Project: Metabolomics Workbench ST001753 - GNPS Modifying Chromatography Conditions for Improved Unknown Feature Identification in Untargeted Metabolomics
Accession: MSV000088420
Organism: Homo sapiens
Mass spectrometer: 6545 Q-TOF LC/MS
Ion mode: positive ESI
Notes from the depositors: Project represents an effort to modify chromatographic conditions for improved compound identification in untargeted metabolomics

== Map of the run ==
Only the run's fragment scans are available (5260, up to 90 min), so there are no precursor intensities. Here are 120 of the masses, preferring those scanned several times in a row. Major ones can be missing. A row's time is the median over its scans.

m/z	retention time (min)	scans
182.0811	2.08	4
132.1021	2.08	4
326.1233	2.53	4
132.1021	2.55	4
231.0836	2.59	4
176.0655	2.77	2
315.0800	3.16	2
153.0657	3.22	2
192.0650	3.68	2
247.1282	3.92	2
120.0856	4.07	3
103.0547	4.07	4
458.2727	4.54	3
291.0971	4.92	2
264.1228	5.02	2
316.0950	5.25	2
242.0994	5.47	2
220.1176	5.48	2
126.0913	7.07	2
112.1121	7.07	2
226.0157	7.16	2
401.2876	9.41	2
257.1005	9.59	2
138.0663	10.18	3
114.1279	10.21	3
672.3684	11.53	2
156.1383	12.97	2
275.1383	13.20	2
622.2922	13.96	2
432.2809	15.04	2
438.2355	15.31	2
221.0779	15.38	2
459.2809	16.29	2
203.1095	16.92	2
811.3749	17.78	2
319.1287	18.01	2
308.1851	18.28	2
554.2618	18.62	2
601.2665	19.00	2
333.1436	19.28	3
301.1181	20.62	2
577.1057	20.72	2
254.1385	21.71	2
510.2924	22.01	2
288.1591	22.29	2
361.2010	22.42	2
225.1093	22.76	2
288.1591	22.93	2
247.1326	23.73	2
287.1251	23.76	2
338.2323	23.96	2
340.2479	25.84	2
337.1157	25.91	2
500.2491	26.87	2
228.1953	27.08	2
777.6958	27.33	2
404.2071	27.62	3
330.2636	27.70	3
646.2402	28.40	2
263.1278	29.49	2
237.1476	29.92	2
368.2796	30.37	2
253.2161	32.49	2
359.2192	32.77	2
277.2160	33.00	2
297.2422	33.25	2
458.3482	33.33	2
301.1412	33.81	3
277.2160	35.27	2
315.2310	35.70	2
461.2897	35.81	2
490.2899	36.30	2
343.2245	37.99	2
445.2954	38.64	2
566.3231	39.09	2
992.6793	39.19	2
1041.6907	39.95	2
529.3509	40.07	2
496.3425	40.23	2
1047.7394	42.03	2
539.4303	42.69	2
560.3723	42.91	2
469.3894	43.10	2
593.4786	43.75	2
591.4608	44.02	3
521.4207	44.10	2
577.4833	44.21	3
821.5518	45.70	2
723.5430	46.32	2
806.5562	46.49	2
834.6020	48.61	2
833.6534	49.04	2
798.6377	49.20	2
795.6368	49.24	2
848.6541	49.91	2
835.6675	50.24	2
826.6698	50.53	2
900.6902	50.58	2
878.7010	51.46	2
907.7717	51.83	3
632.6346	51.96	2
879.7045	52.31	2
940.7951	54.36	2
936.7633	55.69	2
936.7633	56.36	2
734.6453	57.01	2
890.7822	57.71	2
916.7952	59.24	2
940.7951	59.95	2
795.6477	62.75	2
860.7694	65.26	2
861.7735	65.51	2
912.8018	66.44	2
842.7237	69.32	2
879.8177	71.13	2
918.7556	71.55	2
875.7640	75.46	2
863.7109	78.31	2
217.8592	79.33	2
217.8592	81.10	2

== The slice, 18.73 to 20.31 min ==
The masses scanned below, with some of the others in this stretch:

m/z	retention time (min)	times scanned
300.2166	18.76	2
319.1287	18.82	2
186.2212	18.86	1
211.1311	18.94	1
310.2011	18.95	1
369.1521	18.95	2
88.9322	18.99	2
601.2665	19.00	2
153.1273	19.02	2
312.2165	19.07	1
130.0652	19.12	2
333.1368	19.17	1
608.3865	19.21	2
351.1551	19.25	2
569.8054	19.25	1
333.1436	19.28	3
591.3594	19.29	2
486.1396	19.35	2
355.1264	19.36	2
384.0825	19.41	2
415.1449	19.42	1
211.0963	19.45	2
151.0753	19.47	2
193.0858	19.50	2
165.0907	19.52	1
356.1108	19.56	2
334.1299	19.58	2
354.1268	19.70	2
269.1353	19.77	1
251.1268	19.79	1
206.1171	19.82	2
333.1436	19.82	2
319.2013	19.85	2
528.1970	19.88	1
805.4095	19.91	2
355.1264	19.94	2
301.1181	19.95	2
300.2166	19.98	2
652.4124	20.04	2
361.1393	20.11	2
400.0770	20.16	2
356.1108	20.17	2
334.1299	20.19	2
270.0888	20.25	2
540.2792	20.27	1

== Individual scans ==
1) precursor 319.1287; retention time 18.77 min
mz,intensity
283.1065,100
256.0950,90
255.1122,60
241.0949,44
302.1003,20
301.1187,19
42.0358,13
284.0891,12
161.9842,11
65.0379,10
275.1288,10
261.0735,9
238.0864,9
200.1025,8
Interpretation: Composition C16H19N2O5+; not identified further.
Structure candidates for C16H18N2O5 [M+H]+, most likely first:
C=CC1=C(C)C(=O)NC1(O)C=C1NC(=O)C(CCC(=O)O)=C1C 0.08
C=CC1=C(C)C(O)(C=C2NC(=O)C(CCC(=O)O)=C2C)NC1=O 0.06
none of these 0.86
Peaks:
302.1003: C16H16NO5+ (NH3 lost)
301.1187: C16H17N2O4+ (H2O lost)
283.1065: C16H15N2O3+ (2 H2O lost)
256.0950: C15H14NO3+ (CH5NO2 lost)
255.1122: C15H15N2O2+ (CH2O2 + H2O lost)
241.0949: C11H15NO5+•
238.0864: C15H12NO2+
65.0379: C5H5+

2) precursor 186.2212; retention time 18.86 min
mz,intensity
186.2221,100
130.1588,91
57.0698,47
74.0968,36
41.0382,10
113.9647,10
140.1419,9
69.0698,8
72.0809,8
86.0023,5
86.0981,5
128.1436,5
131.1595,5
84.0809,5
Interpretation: Composition C12H28N+; not identified further. Likely class: Organonitrogen compounds.
Peaks:
186.2221: precursor
130.1588: C8H20N+ (C4H8 lost)
128.1436: C8H18N+ (C4H10 lost)
74.0968: C4H12N+
72.0809: C4H10N+
69.0698: C5H9+
57.0698: C4H9+
41.0382: C3H5+

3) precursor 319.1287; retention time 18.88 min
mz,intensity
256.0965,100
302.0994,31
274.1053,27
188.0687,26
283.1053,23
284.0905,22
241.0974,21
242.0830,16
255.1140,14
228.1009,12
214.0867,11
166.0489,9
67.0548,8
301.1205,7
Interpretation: Best ion formula, uncertain: C16H19N2O5+.
Peaks:
284.0905: C16H14NO4+ (H2O + NH3 lost)
256.0965: C15H14NO3+ (CH5NO2 lost)
241.0974: C14H13N2O2+ (C2H6O3 lost)
228.1009: C14H14NO2+ (C2H5NO3 lost)
214.0867: C13H12NO2+
166.0489: C8H8NO3+
67.0548: C5H7+

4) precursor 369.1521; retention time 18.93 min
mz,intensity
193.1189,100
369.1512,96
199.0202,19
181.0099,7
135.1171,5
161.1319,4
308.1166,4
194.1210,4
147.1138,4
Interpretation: C16H26NaO8+; most likely C16H26O8 as [M+Na]+. No structure assigned.
Peaks:
369.1512: precursor
199.0202: C6H8NaO6+
193.1189: C10H18NaO2+
181.0099: C6H6NaO5+
161.1319: C12H17+
135.1171: C10H15+

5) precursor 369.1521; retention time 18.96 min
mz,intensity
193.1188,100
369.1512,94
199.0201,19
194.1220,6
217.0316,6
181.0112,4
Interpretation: C16H26NaO8+; most likely C16H26O8 as [M+Na]+. No structure assigned.
Peaks:
369.1512: precursor
217.0316: C6H10NaO7+
199.0201: C6H8NaO6+
193.1188: C10H18NaO2+
181.0112: C6H6NaO5+

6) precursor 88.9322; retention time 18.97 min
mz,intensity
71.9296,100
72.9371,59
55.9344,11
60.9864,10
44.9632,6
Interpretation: Likely inorganic or metal-containing ion.

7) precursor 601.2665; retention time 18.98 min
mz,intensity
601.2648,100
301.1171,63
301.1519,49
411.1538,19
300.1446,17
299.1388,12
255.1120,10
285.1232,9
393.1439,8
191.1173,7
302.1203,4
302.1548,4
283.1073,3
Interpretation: C33H37N4O7+; most likely C33H36N4O7 as [M+H]+. No structure assigned. Likely class: Tetrapyrroles and derivatives.
Peaks:
601.2648: precursor
411.1538: C22H23N2O6+
393.1439: C22H21N2O5+
301.1519: C14H23NO6+•
301.1171: C16H17N2O4+
300.1446: C14H22NO6+
299.1388: C17H19N2O3+
285.1232: C16H17N2O3+
283.1073: C16H15N2O3+
255.1120: C15H15N2O2+
191.1173: C11H15N2O+

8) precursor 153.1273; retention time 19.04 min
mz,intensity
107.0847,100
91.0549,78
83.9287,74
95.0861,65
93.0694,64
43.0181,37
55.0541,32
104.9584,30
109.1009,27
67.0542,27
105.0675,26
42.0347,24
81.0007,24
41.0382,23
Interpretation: Composition C10H17O+; not identified further.
Peaks:
109.1009: C8H13+ (C2H4O lost)
107.0847: C8H11+ (C2H6O lost)
95.0861: C7H11+ (C3H6O lost)
93.0694: C7H9+ (C3H8O lost)
91.0549: C7H7+
67.0542: C5H7+ (C5H10O lost)
55.0541: C4H7+ (C6H10O lost)
43.0181: C2H3O+
41.0382: C3H5+

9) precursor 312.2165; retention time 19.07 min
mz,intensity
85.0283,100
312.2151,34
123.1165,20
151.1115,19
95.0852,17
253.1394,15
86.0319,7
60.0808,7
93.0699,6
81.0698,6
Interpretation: Composition C17H30NO4+; not identified further.
Peaks:
312.2151: precursor
151.1115: C10H15O+
123.1165: C9H15+
95.0852: C7H11+
93.0699: C7H9+
85.0283: C4H5O2+
81.0698: C6H9+
60.0808: C3H10N+

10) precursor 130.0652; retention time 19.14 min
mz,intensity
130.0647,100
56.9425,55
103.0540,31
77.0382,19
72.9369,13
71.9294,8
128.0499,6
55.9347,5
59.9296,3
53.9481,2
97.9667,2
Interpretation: Composition C9H8N+; not identified further.

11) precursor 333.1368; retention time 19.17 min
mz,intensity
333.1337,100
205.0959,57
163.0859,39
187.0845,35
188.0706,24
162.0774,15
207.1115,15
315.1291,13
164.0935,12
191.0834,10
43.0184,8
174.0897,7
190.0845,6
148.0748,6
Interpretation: Fragments with one fitting formula: 43.0184 C2H3O+. No confident formula. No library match.

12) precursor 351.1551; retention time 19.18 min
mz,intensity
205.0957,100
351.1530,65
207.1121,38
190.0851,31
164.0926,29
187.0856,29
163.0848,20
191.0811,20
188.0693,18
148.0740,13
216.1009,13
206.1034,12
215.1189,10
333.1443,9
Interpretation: Mass differences fit C6H10O4 to 205.0957. Fragments with one fitting formula: 164.0926 C7H10N5+. No confident formula. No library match.

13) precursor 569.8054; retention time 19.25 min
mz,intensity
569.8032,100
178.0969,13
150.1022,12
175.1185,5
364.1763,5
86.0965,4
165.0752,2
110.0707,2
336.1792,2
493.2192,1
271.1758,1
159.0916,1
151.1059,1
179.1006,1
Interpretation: Fragments with one fitting formula: 159.0916 C10H11N2+, 150.1022 C8H12N3+, 110.0707 C5H8N3+, 86.0965 C5H12N+. Possible markers: 86.0965 (leucine or isoleucine immonium). No confident formula. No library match.

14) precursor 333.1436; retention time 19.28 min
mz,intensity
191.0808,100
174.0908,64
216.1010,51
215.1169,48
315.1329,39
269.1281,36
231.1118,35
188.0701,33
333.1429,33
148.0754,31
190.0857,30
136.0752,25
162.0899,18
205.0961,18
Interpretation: C17H21N2O5+; most likely C17H20N2O5 as [M+H]+. No structure assigned.
Peaks:
333.1429: precursor
315.1329: C17H19N2O4+ (H2O lost)
269.1281: C16H17N2O2+ (CH2O2 + H2O lost)
231.1118: C13H15N2O2+
216.1010: C13H14NO2+
215.1169: C13H15N2O+
205.0961: C11H13N2O2+
191.0808: C10H11N2O2+
190.0857: C11H12NO2+
188.0701: C11H10NO2+
174.0908: C11H12NO+
148.0754: C9H10NO+
136.0752: C8H10NO+

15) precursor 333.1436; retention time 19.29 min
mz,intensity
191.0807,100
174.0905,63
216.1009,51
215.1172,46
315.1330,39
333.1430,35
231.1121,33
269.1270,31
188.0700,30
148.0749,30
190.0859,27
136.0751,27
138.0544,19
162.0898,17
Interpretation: C17H21N2O5+; most likely C17H20N2O5 as [M+H]+. No structure assigned.
Peaks:
333.1430: precursor
315.1330: C17H19N2O4+ (H2O lost)
269.1270: C16H17N2O2+ (CH2O2 + H2O lost)
231.1121: C13H15N2O2+
216.1009: C13H14NO2+
215.1172: C13H15N2O+
191.0807: C10H11N2O2+
190.0859: C11H12NO2+
188.0700: C11H10NO2+
174.0905: C11H12NO+
148.0749: C9H10NO+
138.0544: C7H8NO2+
136.0751: C8H10NO+

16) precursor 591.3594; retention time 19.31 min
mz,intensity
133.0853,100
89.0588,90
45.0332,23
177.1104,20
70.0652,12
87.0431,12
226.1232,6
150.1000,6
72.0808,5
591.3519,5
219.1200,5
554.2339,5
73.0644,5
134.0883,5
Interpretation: Fragments with one fitting formula: 89.0588 C4H9O2+, 87.0431 C4H7O2+, 72.0808 C4H10N+, 70.0652 C4H8N+, 45.0332 C2H5O+. Possible markers: 89.0588 (polyethylene glycol unit). No confident formula. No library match.

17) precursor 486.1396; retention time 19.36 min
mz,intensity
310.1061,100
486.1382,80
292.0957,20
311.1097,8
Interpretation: [M+H]+ of C24H23NO10; a weak lead is O=C(CCc1nc(-c2ccc(O)cc2)c(-c2ccccc2)o1)OC1OC(C(=O)O)C(O)C(O)C1O or something close to it.
Structure candidates for C24H23NO10 [M+H]+, most likely first:
O=C(CCc1nc(-c2ccc(O)cc2)c(-c2ccccc2)o1)OC1OC(C(=O)O)C(O)C(O)C1O 0.36
O=C(O)CCc1nc(-c2ccc(OC3OC(C(=O)O)C(O)C(O)C3O)cc2)c(-c2ccccc2)o1 0.14
none of these 0.50
Peaks:
486.1382: precursor
310.1061: C18H16NO4+
292.0957: C18H14NO3+

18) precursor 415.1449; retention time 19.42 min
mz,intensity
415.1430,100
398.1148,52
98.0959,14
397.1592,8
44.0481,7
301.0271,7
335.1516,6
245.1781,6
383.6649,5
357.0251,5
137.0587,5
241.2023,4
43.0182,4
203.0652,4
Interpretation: Composition C17H21F6N2O3+; not identified further.

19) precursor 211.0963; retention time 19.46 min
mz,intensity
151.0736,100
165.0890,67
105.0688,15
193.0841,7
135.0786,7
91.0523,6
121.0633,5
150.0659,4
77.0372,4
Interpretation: Composition C11H15O4+; not identified further. This ion alone may not settle the call. Some main peaks are unassigned, so the spectrum may be mixed.

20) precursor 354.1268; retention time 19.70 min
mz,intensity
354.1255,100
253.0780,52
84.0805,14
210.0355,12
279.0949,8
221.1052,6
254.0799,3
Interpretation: C19H20N3O2S+; most likely C19H19N3O2S as [M+H]+. No structure assigned. Likely class: Benzothiazepines.
Structure candidates for C19H19N3O2S [M+H]+, most likely first:
O=C(O)CN1CCN(C2=Nc3ccccc3Sc3ccccc32)CC1 (in silico) 0.20
none of these 0.80
Peaks:
354.1255: precursor
279.0949: C17H15N2S+ (C2H5NO2 lost)
253.0780: C15H13N2S+
84.0805: C5H10N+

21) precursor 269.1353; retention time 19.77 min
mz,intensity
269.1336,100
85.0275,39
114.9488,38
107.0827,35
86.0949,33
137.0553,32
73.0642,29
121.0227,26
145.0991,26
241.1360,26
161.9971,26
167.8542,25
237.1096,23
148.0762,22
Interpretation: Mass differences fit CH4O to 237.1096, C6H10O5 to 107.0827. Fragments with one fitting formula: 85.0275 C4H5O2+. No confident formula. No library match.

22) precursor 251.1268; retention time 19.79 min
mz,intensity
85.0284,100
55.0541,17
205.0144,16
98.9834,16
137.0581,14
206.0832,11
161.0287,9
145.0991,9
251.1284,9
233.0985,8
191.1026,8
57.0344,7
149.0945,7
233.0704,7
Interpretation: Best ion formula, uncertain: C14H19O4+.
Peaks:
251.1284: precursor
85.0284: C4H5O2+
55.0541: C4H7+

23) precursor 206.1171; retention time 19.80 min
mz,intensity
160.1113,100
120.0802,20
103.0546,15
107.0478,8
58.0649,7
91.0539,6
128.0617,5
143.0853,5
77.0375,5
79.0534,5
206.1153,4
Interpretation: Composition C12H16NO2+; not identified further. Likely class: Carboxylic acids and derivatives.
Peaks:
206.1153: precursor
160.1113: C11H14N+ (CH2O2 lost)
143.0853: C11H11+ (CH5NO2 lost)
120.0802: C8H10N+ (C4H6O2 lost)
103.0546: C8H7+
91.0539: C7H7+
79.0534: C6H7+
77.0375: C6H5+
58.0649: C3H8N+

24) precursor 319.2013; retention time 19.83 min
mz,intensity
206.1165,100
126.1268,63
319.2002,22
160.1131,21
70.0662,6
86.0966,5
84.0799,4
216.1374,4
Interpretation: C18H27N2O3+; most likely C18H26N2O3 as [M+H]+. No structure assigned.
Peaks:
319.2002: precursor
216.1374: C14H18NO+
206.1165: C12H16NO2+
126.1268: C8H16N+
86.0966: C5H12N+
84.0799: C5H10N+

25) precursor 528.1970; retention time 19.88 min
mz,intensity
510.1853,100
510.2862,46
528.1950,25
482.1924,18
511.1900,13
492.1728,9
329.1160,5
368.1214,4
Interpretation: Best ion formula, uncertain: C26H30N3O9+.
Peaks:
528.1950: precursor
510.1853: C26H28N3O8+ (H2O lost)
482.1924: C25H28N3O7+ (CH2O2 lost)
329.1160: C22H17O3+

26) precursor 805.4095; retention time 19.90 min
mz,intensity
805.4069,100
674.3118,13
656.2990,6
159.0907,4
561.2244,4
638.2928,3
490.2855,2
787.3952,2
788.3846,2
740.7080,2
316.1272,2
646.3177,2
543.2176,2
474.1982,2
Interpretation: [M+H]+ of C37H56N8O12; a weak lead is CC(C)CC(NC(=O)C(C)NC(=O)C(CO)NC(=O)C(CC(C)C)NC(=O)C(Cc1c[nH]c2ccccc12)NC(=O)C(CCC(=O)O)NC(=O)C(N)CO)C(=O)O or something close to it.
Peaks:
805.4069: precursor
788.3846: C37H54N7O12+ (NH3 lost)
787.3952: C37H55N8O11+ (H2O lost)
674.3118: C31H44N7O10+
656.2990: C28H44N6O12+•
561.2244: C20H33N8O11+
159.0907: C10H11N2+

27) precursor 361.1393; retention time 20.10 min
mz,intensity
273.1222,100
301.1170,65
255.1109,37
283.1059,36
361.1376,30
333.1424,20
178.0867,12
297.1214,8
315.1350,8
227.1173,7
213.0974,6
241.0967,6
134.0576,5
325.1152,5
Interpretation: C18H21N2O6+; most likely C18H20N2O6 as [M+H]+. No structure assigned.
Structure candidates for C18H20N2O6 [M+H]+, most likely first:
CC1=C(CCC(=O)O)C(=Cc2[nH]c(C=O)c(C)c2CCC(=O)O)NC1=O (in silico) 0.09
Cc1c(-c2[nH]c(C=O)c(CCC(=O)O)c2C)[nH]c(C=O)c1CCC(=O)O (in silico) 0.03
Cc1c(C=O)[nH]c(-c2[nH]c(C=O)c(C)c2CCC(=O)O)c1CCC(=O)O (in silico) 0.03
none of these 0.85
Peaks:
361.1376: precursor
333.1424: C17H21N2O5+ (CO lost)
301.1170: C16H17N2O4+ (C2H4O2 lost)
297.1214: C17H17N2O3+ (CH2O2 + H2O lost)
283.1059: C16H15N2O3+ (C2H6O3 lost)
273.1222: C15H17N2O3+ (C3H4O3 lost)
255.1109: C15H15N2O2+
241.0967: C14H13N2O2+
227.1173: C14H15N2O+
178.0867: C10H12NO2+

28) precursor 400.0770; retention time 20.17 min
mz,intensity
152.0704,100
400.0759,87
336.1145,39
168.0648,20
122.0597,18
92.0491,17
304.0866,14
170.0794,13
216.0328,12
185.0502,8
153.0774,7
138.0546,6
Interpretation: [M+H]+ of C16H15F2N3O5S, probably COc1ccnc(CS(=O)(=O)c2nc3ccc(OC(F)F)cc3[nH]2)c1OC. Likely class: Benzimidazoles.
Structure candidates for C16H15F2N3O5S [M+H]+, most likely first:
COc1ccnc(CS(=O)(=O)c2nc3ccc(OC(F)F)cc3[nH]2)c1OC 0.80
none of these 0.20
Peaks:
400.0759: precursor
336.1145: C16H16F2N3O3+ (O2S lost)
185.0502: C11H6FN2+
138.0546: C7H8NO2+
122.0597: C7H8NO+
92.0491: C6H6N+

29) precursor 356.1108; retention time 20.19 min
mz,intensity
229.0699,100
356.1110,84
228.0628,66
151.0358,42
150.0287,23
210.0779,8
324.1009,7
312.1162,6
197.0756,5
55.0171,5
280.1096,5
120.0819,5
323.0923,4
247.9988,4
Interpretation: Fragments with one fitting formula: 150.0287 C6H4N3O2+, 55.0171 C3H3O+. No confident formula. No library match.

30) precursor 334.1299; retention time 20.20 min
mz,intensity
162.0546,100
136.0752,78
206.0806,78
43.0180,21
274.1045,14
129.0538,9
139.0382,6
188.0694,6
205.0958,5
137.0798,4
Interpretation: Fragments with one fitting formula: 43.0180 C2H3O+. Tentative formulas, best first: C17H20NO6+, score 0.20. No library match.

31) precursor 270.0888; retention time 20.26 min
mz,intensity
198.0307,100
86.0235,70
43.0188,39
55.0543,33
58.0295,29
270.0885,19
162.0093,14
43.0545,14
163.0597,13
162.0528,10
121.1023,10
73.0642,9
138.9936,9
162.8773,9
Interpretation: Fragments with one fitting formula: 86.0235 C3H4NO2+, 55.0543 C4H7+, 43.0545 C3H7+. No confident formula. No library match.

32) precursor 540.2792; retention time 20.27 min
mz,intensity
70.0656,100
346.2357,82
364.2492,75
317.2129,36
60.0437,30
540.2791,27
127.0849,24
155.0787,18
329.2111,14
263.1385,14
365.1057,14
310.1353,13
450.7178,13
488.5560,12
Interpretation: Fragments with one fitting formula: 70.0656 C4H8N+, 60.0437 C2H6NO+. Possible markers: 70.0656 (proline immonium). No confident formula. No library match.

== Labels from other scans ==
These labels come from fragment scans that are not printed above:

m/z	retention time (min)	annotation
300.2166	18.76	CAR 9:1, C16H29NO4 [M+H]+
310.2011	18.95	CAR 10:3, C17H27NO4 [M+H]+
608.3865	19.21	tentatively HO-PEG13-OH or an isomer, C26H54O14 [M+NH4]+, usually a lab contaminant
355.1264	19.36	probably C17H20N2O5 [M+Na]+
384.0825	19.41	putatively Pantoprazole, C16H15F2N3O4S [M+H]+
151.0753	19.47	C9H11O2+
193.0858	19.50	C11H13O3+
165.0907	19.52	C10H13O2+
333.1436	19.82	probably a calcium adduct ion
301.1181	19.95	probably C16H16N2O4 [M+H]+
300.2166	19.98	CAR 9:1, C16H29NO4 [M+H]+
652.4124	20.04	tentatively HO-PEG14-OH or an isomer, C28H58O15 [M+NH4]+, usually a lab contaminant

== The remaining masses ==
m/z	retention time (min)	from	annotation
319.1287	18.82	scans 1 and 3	C16H19N2O5+
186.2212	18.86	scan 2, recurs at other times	C12H28N+ (perhaps background, or a peak's tail)
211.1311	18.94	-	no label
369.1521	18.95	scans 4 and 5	probably C16H26O8 [M+Na]+
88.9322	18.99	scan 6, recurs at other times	probably an inorganic or metal-containing ion (perhaps background, or a peak's tail)
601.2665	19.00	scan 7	probably C33H36N4O7 [M+H]+
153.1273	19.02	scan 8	C10H17O+
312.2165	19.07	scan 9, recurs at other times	C17H30NO4+ (perhaps background, or a peak's tail)
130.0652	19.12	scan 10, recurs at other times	probably C9H8N+ (perhaps background, or a peak's tail)
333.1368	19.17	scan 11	no label
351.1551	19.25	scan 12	no label
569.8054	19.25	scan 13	no label
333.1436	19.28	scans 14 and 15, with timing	probably [M+H]+ of the molecule that gives 355.1264 (C17H20N2O5)
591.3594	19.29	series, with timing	probably [M+H]+ of the molecule that gives 608.3865 (tentatively HO-PEG13-OH or an isomer), usually a lab contaminant
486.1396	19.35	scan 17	tentatively O=C(CCc1nc(-c2ccc(O)cc2)c(-c2ccccc2)o1)OC1OC(C(=O)O)C(O)C(O)C1O or an isomer, C24H23NO10 [M+H]+
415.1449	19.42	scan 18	probably C17H21F6N2O3+
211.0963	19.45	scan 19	probably C11H15O4+ (the spectrum may be mixed)
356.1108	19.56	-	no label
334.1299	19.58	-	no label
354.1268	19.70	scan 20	probably C19H19N3O2S [M+H]+
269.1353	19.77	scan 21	no label
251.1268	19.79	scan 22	tentatively C14H19O4+
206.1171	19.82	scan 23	C12H16NO2+
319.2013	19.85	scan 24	probably C18H26N2O3 [M+H]+
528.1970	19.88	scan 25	tentatively C26H30N3O9+
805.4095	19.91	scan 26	tentatively CC(C)CC(NC(=O)C(C)NC(=O)C(CO)NC(=O)C(CC(C)C)NC(=O)C(Cc1c[nH]c2ccccc12)NC(=O)C(CCC(=O)O)NC(=O)C(N)CO)C(=O)O or an isomer, C37H56N8O12 [M+H]+
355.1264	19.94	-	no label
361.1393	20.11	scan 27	probably C18H20N2O6 [M+H]+
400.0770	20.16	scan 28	likely COc1ccnc(CS(=O)(=O)c2nc3ccc(OC(F)F)cc3[nH]2)c1OC, C16H15F2N3O5S [M+H]+
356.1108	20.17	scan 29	no label
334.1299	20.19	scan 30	no label
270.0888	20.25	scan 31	no label
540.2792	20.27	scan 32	no label

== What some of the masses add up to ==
- At 19.21 min, 2 masses probably come from one molecule, tentatively HO-PEG13-OH or an isomer (C26H54O14), usually a lab contaminant: 608.3865 [M+NH4]+ and 591.3594 [M+H]+.
- At 19.36 min, 2 masses probably come from one molecule, C17H20N2O5: 355.1264 [M+Na]+ and 333.1436 [M+H]+.